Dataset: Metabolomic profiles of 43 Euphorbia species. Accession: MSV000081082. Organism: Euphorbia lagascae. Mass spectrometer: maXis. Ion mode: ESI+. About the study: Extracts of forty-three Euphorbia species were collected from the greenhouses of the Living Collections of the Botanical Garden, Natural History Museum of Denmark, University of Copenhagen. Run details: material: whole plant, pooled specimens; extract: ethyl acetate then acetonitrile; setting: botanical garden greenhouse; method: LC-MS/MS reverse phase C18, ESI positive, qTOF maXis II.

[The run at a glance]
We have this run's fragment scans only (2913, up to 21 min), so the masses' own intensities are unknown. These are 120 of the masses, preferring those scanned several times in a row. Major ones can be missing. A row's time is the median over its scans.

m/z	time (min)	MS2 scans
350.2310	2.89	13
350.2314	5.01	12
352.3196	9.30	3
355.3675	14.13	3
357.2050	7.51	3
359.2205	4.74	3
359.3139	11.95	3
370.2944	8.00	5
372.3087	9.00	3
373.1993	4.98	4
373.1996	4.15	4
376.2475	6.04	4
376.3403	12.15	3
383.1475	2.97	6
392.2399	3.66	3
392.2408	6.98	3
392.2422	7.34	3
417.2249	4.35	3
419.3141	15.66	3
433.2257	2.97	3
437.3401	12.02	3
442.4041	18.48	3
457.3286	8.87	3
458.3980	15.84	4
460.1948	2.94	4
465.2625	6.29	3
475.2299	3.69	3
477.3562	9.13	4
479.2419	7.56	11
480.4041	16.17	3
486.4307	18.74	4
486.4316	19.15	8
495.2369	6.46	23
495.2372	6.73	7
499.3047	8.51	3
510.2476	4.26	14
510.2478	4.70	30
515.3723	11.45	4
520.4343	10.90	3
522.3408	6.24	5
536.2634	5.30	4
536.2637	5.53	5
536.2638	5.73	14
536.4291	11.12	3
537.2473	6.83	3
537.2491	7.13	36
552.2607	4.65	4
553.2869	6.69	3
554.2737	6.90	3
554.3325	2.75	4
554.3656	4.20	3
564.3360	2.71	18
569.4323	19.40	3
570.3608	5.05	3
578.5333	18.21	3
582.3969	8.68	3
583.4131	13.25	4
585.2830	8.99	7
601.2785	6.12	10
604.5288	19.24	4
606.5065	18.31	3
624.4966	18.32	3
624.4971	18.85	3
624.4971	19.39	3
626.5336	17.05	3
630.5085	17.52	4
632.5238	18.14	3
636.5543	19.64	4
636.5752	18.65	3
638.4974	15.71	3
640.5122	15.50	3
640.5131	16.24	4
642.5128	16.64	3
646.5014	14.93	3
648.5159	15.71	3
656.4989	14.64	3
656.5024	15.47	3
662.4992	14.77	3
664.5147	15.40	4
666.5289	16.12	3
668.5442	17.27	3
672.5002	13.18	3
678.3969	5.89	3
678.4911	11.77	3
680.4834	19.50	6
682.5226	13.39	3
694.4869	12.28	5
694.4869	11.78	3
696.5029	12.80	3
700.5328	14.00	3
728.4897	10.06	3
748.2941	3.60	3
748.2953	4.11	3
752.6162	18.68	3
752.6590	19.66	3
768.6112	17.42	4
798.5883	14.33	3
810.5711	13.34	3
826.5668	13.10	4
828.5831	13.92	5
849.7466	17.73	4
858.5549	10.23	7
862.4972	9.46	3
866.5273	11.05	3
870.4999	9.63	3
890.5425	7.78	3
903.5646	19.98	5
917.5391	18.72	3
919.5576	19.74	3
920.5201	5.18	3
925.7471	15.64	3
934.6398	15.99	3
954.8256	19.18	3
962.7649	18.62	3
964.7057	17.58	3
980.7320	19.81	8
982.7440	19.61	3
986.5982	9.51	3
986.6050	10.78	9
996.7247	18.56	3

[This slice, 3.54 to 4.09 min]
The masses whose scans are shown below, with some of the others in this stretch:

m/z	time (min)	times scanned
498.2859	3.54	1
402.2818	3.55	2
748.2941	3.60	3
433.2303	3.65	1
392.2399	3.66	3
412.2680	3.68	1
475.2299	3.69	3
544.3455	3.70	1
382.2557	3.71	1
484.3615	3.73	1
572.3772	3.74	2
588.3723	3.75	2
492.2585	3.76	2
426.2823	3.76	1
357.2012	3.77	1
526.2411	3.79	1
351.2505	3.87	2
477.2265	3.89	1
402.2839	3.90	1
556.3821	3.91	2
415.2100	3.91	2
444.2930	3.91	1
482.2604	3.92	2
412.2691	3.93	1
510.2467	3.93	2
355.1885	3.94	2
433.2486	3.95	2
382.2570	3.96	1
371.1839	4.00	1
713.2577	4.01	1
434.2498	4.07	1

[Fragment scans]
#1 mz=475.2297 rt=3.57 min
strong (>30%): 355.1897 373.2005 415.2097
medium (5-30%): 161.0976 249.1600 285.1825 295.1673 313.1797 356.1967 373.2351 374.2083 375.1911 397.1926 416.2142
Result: Ion formula probably C26H35O8+. Another ion of the same compound would help confirm this.

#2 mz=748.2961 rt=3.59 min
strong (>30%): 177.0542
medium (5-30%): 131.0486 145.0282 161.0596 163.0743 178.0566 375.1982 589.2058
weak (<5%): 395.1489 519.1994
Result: C40H46NO13+; most likely C40H42O13 as [M+NH4]+. No structure assigned. Confidence 0.97.
Assigned peaks:
  375.1982 C18H31O8+
  177.0542 C10H9O3+
  163.0743 C10H11O2+
  145.0282 C9H5O2+
  131.0486 C9H7O+
Possible structures for C40H42O13 [M+NH4]+ (probability):
  Erythro-carolignan E, COc1cc(C=CC(=O)OCCCc2ccc(OC(COC(=O)C=Cc3ccc(O)c(OC)c3)C(O)c3ccc(O)c(OC)c3)c(OC)c2)ccc1O: 49%
  COc1ccc(C(O)C(COC(=O)C=Cc2ccc(O)c(OC)c2)Oc2ccc(CCCOC(=O)C=Cc3ccc(O)c(OC)c3)cc2OC)cc1O: 4%
  other: 47%

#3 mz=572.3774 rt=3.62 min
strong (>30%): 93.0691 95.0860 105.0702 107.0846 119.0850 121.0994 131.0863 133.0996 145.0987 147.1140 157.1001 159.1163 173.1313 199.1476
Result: C30H54NO9+; most likely C30H50O9 as [M+NH4]+. No structure assigned.

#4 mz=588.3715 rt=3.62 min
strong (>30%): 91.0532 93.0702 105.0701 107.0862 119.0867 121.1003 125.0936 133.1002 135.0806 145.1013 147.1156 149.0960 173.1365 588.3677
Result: Low-mass fragments fit 91.0532 C7H7+. Often a marker: 91.0532 (benzyl or tropylium); isomers are possible.

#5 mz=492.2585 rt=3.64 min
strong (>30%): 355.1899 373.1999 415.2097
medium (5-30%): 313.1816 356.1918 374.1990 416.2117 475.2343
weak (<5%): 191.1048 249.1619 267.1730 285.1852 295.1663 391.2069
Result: Ion formula C26H38NO8+; adduct and structure open. Confidence 0.97.
Assigned peaks:
  415.2097 C24H31O6+ (loss of C2H7NO2)
  373.1999 C22H29O5+ (loss of C4H9NO3)
  355.1899 C25H25NO+•
  313.1816 C13H29O8+ (loss of C13H9N)
  295.1663 C20H23O2+ (loss of C6H15NO6)
  267.1730 C19H23O+

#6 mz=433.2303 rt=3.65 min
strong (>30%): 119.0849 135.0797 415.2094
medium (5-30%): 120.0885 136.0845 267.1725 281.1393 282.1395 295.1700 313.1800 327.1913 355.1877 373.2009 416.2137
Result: Low-mass fragments fit 135.0797 C9H11O+, 119.0849 C9H11+.

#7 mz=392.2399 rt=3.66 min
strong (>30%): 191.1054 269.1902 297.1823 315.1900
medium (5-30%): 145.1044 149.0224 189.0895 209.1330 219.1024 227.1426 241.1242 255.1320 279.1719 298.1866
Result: C22H34NO5+; most likely C22H30O5 as [M+NH4]+. No structure assigned. Confidence 0.76.
Assigned peaks:
  297.1823 C20H25O2+
  279.1719 C20H23O+
  191.1054 C12H15O2+
  189.0895 C12H13O2+
  149.0224 C8H5O3+

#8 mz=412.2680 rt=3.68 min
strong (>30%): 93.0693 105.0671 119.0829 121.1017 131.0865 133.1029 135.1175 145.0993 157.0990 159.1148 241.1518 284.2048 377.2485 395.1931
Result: Ion formula probably C22H38NO6+.

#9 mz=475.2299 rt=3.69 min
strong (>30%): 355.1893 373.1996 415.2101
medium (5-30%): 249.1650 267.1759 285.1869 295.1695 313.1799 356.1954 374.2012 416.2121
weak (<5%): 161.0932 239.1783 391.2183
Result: C26H35O8+; most likely C26H34O8 as [M+H]+. No structure assigned. Confidence 0.73.
Assigned peaks:
  415.2101 C24H31O6+ (loss of C2H4O2)
  373.1996 C22H29O5+ (loss of C4H6O3)
  355.1893 C22H27O4+ (loss of C4H8O4)

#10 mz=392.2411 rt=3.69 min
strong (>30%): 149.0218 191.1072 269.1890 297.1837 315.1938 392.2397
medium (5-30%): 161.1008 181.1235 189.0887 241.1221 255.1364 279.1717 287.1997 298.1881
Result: C22H34NO5+; most likely C22H30O5 as [M+NH4]+. No structure assigned. Confidence 0.76.
Assigned peaks:
  392.2397 precursor
  315.1938 C20H27O3+ (loss of C2H7NO2)
  297.1837 C20H25O2+
  287.1997 C19H27O2+ (loss of C3H7NO3)
  279.1717 C20H23O+
  269.1890 C19H25O+ (loss of C3H9NO4)
  189.0887 C12H13O2+
  149.0218 C8H5O3+

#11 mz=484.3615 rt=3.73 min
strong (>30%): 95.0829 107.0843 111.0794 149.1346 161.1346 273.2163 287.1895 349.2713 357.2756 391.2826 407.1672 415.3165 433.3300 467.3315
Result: Ion formula probably C27H50NO6+.

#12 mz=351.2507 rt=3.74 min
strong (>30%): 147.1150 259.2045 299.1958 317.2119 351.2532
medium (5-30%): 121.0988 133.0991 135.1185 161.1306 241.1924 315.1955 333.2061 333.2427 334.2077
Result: No annotation.

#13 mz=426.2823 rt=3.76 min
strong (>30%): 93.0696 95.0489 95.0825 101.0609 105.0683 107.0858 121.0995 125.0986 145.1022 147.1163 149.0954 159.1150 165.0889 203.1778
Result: Ion formula probably C23H40NO6+.

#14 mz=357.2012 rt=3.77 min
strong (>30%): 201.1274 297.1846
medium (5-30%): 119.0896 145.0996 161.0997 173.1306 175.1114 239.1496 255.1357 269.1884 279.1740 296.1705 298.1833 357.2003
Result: Low-mass fragments fit 173.1306 C13H17+, 145.0996 C11H13+.

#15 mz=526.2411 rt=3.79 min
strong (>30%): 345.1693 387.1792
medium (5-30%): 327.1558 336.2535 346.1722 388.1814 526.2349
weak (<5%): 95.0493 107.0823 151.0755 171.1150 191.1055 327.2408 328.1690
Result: Ion formula probably C29H36NO8+. Confidence 0.81.
Assigned peaks:
  526.2349 precursor
  345.1693 C23H23NO2+•
  327.1558 C20H23O4+ (loss of C9H13NO4)
  191.1055 C12H15O2+
  171.1150 C13H15+
  95.0493 C6H7O+

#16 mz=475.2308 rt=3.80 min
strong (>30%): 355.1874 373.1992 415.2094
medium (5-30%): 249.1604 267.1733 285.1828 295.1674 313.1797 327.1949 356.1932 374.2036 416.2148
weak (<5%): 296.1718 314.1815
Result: C26H35O8+; most likely C26H34O8 as [M+H]+. No structure assigned. Confidence 0.74. Class: Prenol lipids.
Assigned peaks:
  415.2094 C24H31O6+ (loss of C2H4O2)
  373.1992 C22H29O5+ (loss of C4H6O3)
  355.1874 C22H27O4+ (loss of C4H8O4)
  295.1674 C20H23O2+ (loss of C6H12O6)
  285.1828 C19H25O2+ (loss of C7H10O6)
  267.1733 C19H23O+
  249.1604 C19H21+

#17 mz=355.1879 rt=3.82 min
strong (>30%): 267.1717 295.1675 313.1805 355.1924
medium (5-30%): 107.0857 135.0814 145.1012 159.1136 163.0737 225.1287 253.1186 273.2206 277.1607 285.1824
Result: Ion formula probably C22H27O4+. Possibly formed in the source.

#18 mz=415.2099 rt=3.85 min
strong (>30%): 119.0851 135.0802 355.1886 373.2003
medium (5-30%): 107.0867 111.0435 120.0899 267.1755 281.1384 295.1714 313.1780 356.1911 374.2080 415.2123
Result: Ion formula C24H31O6+; adduct and structure open. Confidence 0.95.
Assigned peaks:
  415.2123 precursor
  355.1886 C22H27O4+ (loss of C2H4O2)
  313.1780 C20H25O3+ (loss of C4H6O3)
  135.0802 C9H11O+
  119.0851 C9H11+
  111.0435 C6H7O2+

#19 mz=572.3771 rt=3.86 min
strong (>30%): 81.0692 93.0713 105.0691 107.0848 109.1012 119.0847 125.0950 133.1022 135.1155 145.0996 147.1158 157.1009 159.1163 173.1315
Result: C30H54NO9+; most likely C30H50O9 as [M+NH4]+. No structure assigned. Confidence 0.89.
Assigned peaks:
  173.1315 C13H17+
  159.1163 C12H15+
  157.1009 C12H13+
  145.0996 C11H13+
  125.0950 C8H13O+
  119.0847 C9H11+
  109.1012 C8H13+
  107.0848 C8H11+
  105.0691 C8H9+
  81.0692 C6H9+

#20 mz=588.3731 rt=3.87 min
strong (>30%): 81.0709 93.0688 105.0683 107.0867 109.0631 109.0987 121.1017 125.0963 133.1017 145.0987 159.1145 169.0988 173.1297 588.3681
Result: Low-mass fragments fit 105.0683 C8H9+, 93.0688 C7H9+.

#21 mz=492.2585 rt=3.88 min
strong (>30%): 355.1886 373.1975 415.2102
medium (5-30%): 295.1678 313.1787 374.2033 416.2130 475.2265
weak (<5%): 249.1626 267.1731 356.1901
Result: C26H38NO8+; most likely C26H34O8 as [M+NH4]+. No structure assigned. Confidence 0.97.
Assigned peaks:
  475.2265 C26H35O8+ (loss of NH3)
  415.2102 C24H31O6+ (loss of C2H7NO2)
  373.1975 C22H29O5+ (loss of C4H9NO3)
  355.1886 C22H27O4+ (loss of C4H11NO4)
  313.1787 C20H25O3+ (loss of C6H13NO5)
  295.1678 C20H23O2+ (loss of C6H15NO6)

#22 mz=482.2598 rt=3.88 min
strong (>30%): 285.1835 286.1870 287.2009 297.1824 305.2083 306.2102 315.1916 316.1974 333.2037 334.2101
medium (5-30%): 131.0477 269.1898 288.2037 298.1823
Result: Not annotated.

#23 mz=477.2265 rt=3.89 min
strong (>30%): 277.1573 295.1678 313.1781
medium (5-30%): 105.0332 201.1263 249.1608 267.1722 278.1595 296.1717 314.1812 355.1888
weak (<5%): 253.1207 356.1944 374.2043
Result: Ion formula probably C29H33O6+. Confidence 0.82.
Assigned peaks:
  355.1888 C22H27O4+ (loss of C7H6O2)
  313.1781 C20H25O3+ (loss of C9H8O3)
  295.1678 C20H23O2+ (loss of C9H10O4)
  277.1573 C20H21O+
  267.1722 C19H23O+
  253.1207 C17H17O2+
  249.1608 C19H21+
  201.1263 C14H17O+
  105.0332 C7H5O+

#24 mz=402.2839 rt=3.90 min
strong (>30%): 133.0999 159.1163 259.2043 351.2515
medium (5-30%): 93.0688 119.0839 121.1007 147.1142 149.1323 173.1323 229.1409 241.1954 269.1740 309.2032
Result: C21H40NO6+; most likely C21H36O6 as [M+NH4]+. No structure assigned. Confidence 0.98.
Assigned peaks:
  309.2032 C18H29O4+
  269.1740 C15H25O4+ (loss of C6H15NO2)
  259.2043 C18H27O+
  229.1409 C12H21O4+ (loss of C9H19NO2)
  159.1163 C12H15+
  119.0839 C9H11+
  93.0688 C7H9+

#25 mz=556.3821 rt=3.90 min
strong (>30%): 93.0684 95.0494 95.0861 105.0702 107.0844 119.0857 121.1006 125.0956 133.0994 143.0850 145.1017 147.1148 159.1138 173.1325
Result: Ion formula probably C30H54NO8+. Another ion of the same compound would help confirm this.

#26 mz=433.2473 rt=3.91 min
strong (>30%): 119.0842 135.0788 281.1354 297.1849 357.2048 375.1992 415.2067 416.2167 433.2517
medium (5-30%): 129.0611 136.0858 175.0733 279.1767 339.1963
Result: Ion formula probably C27H33N2O3+. Confidence 0.57.
Assigned peaks:
  416.2167 C27H30NO3+ (loss of NH3)
  357.2048 C25H27NO+•
  339.1963 C25H25N+•
  175.0733 C11H11O2+
  135.0788 C9H11O+
  119.0842 C9H11+

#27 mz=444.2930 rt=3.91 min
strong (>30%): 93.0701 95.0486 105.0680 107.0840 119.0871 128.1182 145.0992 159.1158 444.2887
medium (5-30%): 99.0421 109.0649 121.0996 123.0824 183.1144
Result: Low-mass fragments fit 159.1158 C12H15+, 145.0992 C11H13+, 107.0840 C8H11+, 95.0486 C6H7O+.

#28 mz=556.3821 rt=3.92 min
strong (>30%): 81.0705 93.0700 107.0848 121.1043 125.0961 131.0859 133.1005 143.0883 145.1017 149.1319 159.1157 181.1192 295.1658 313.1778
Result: Ion formula C30H54NO8+; adduct and structure open. Another ion of the same compound would help confirm this.

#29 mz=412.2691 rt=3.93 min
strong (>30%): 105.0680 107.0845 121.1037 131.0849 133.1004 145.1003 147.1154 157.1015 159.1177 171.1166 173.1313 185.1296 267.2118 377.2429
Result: Ion formula probably C22H38NO6+.

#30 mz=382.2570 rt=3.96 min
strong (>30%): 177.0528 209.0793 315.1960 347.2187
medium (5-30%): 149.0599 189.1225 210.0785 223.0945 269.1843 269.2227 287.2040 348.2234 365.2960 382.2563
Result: Mass differences fit H2O + NH3 to 347.2187.

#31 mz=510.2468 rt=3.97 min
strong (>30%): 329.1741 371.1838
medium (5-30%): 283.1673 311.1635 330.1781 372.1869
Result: Ion formula C29H36NO7+; adduct and structure open. Confidence 0.97.
Assigned peaks:
  371.1838 C22H27O5+ (loss of C7H9NO2)
  329.1741 C23H23NO+•
  283.1673 C19H23O2+

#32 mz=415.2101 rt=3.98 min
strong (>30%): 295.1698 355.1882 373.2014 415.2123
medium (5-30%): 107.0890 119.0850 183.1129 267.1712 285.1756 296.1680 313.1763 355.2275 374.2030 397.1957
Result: Ion formula C24H31O6+; adduct and structure open.

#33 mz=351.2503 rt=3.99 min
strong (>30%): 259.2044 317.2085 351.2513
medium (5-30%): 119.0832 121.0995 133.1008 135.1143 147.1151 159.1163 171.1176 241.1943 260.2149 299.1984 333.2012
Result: Ranked ion formulas (unconfirmed): C21H35O4+, score 0.81. If right, neutral C21H34O4, [M+H]+. Assuming C21H35O4+: fragment formulas: 317.2085 C20H29O3+, 299.1984 C20H27O2+, 259.2044 C18H27O+, 241.1943 C18H25+, 159.1163 C12H15+.

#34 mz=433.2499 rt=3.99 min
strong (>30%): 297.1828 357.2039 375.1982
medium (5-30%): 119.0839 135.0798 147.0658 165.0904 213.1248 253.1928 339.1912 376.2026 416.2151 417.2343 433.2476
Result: Low-mass fragments fit 165.0904 C10H13O2+, 135.0798 C9H11O+, 119.0839 C9H11+.

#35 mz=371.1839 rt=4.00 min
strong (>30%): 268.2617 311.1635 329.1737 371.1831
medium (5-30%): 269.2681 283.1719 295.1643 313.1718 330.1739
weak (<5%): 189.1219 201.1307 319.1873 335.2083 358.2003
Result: Ion formula probably C22H27O5+. Confidence 0.60.
Assigned peaks:
  371.1831 precursor
  329.1737 C20H25O4+ (loss of C2H2O)
  311.1635 C20H23O3+ (loss of C2H4O2)

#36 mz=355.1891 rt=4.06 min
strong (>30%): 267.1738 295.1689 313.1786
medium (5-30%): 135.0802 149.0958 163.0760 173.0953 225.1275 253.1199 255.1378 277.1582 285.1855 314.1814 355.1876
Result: Ion formula C22H27O4+; adduct and structure open. Another ion of the same compound would help confirm this.

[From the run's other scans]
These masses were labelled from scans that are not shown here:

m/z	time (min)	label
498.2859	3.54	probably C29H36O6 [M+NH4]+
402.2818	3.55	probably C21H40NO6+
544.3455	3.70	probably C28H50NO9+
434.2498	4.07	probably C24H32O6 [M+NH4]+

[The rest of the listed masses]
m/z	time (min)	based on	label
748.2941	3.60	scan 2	probably C40H42O13 [M+NH4]+
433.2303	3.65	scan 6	no label
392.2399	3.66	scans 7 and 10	probably C22H30O5 [M+NH4]+
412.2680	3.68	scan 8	tentatively C22H38NO6+
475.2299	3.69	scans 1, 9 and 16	probably C26H34O8 [M+H]+
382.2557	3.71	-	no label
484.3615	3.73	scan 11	tentatively C27H50NO6+
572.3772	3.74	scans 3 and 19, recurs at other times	probably C30H50O9 [M+NH4]+ (perhaps background, or a peak's tail)
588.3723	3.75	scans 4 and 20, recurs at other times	no label (perhaps background, or a peak's tail)
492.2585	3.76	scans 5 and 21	probably C26H34O8 [M+NH4]+
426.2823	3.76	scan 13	tentatively C23H40NO6+
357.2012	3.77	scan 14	no label
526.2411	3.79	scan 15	tentatively C29H36NO8+
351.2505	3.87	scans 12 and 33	no label
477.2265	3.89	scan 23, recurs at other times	tentatively C29H33O6+ (perhaps background, or a peak's tail)
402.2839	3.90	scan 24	probably C21H36O6 [M+NH4]+
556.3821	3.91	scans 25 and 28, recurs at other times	tentatively C30H54NO8+ (perhaps background, or a peak's tail)
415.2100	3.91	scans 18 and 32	C24H31O6+
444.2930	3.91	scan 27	no label
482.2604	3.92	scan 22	no label
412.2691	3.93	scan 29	tentatively C22H38NO6+
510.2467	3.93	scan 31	C29H36NO7+
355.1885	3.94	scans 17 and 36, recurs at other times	tentatively C22H27O4+ (perhaps background, or a peak's tail)
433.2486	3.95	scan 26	tentatively C27H33N2O3+
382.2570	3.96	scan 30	no label
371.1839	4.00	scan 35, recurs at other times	tentatively C22H27O5+ (perhaps background, or a peak's tail)
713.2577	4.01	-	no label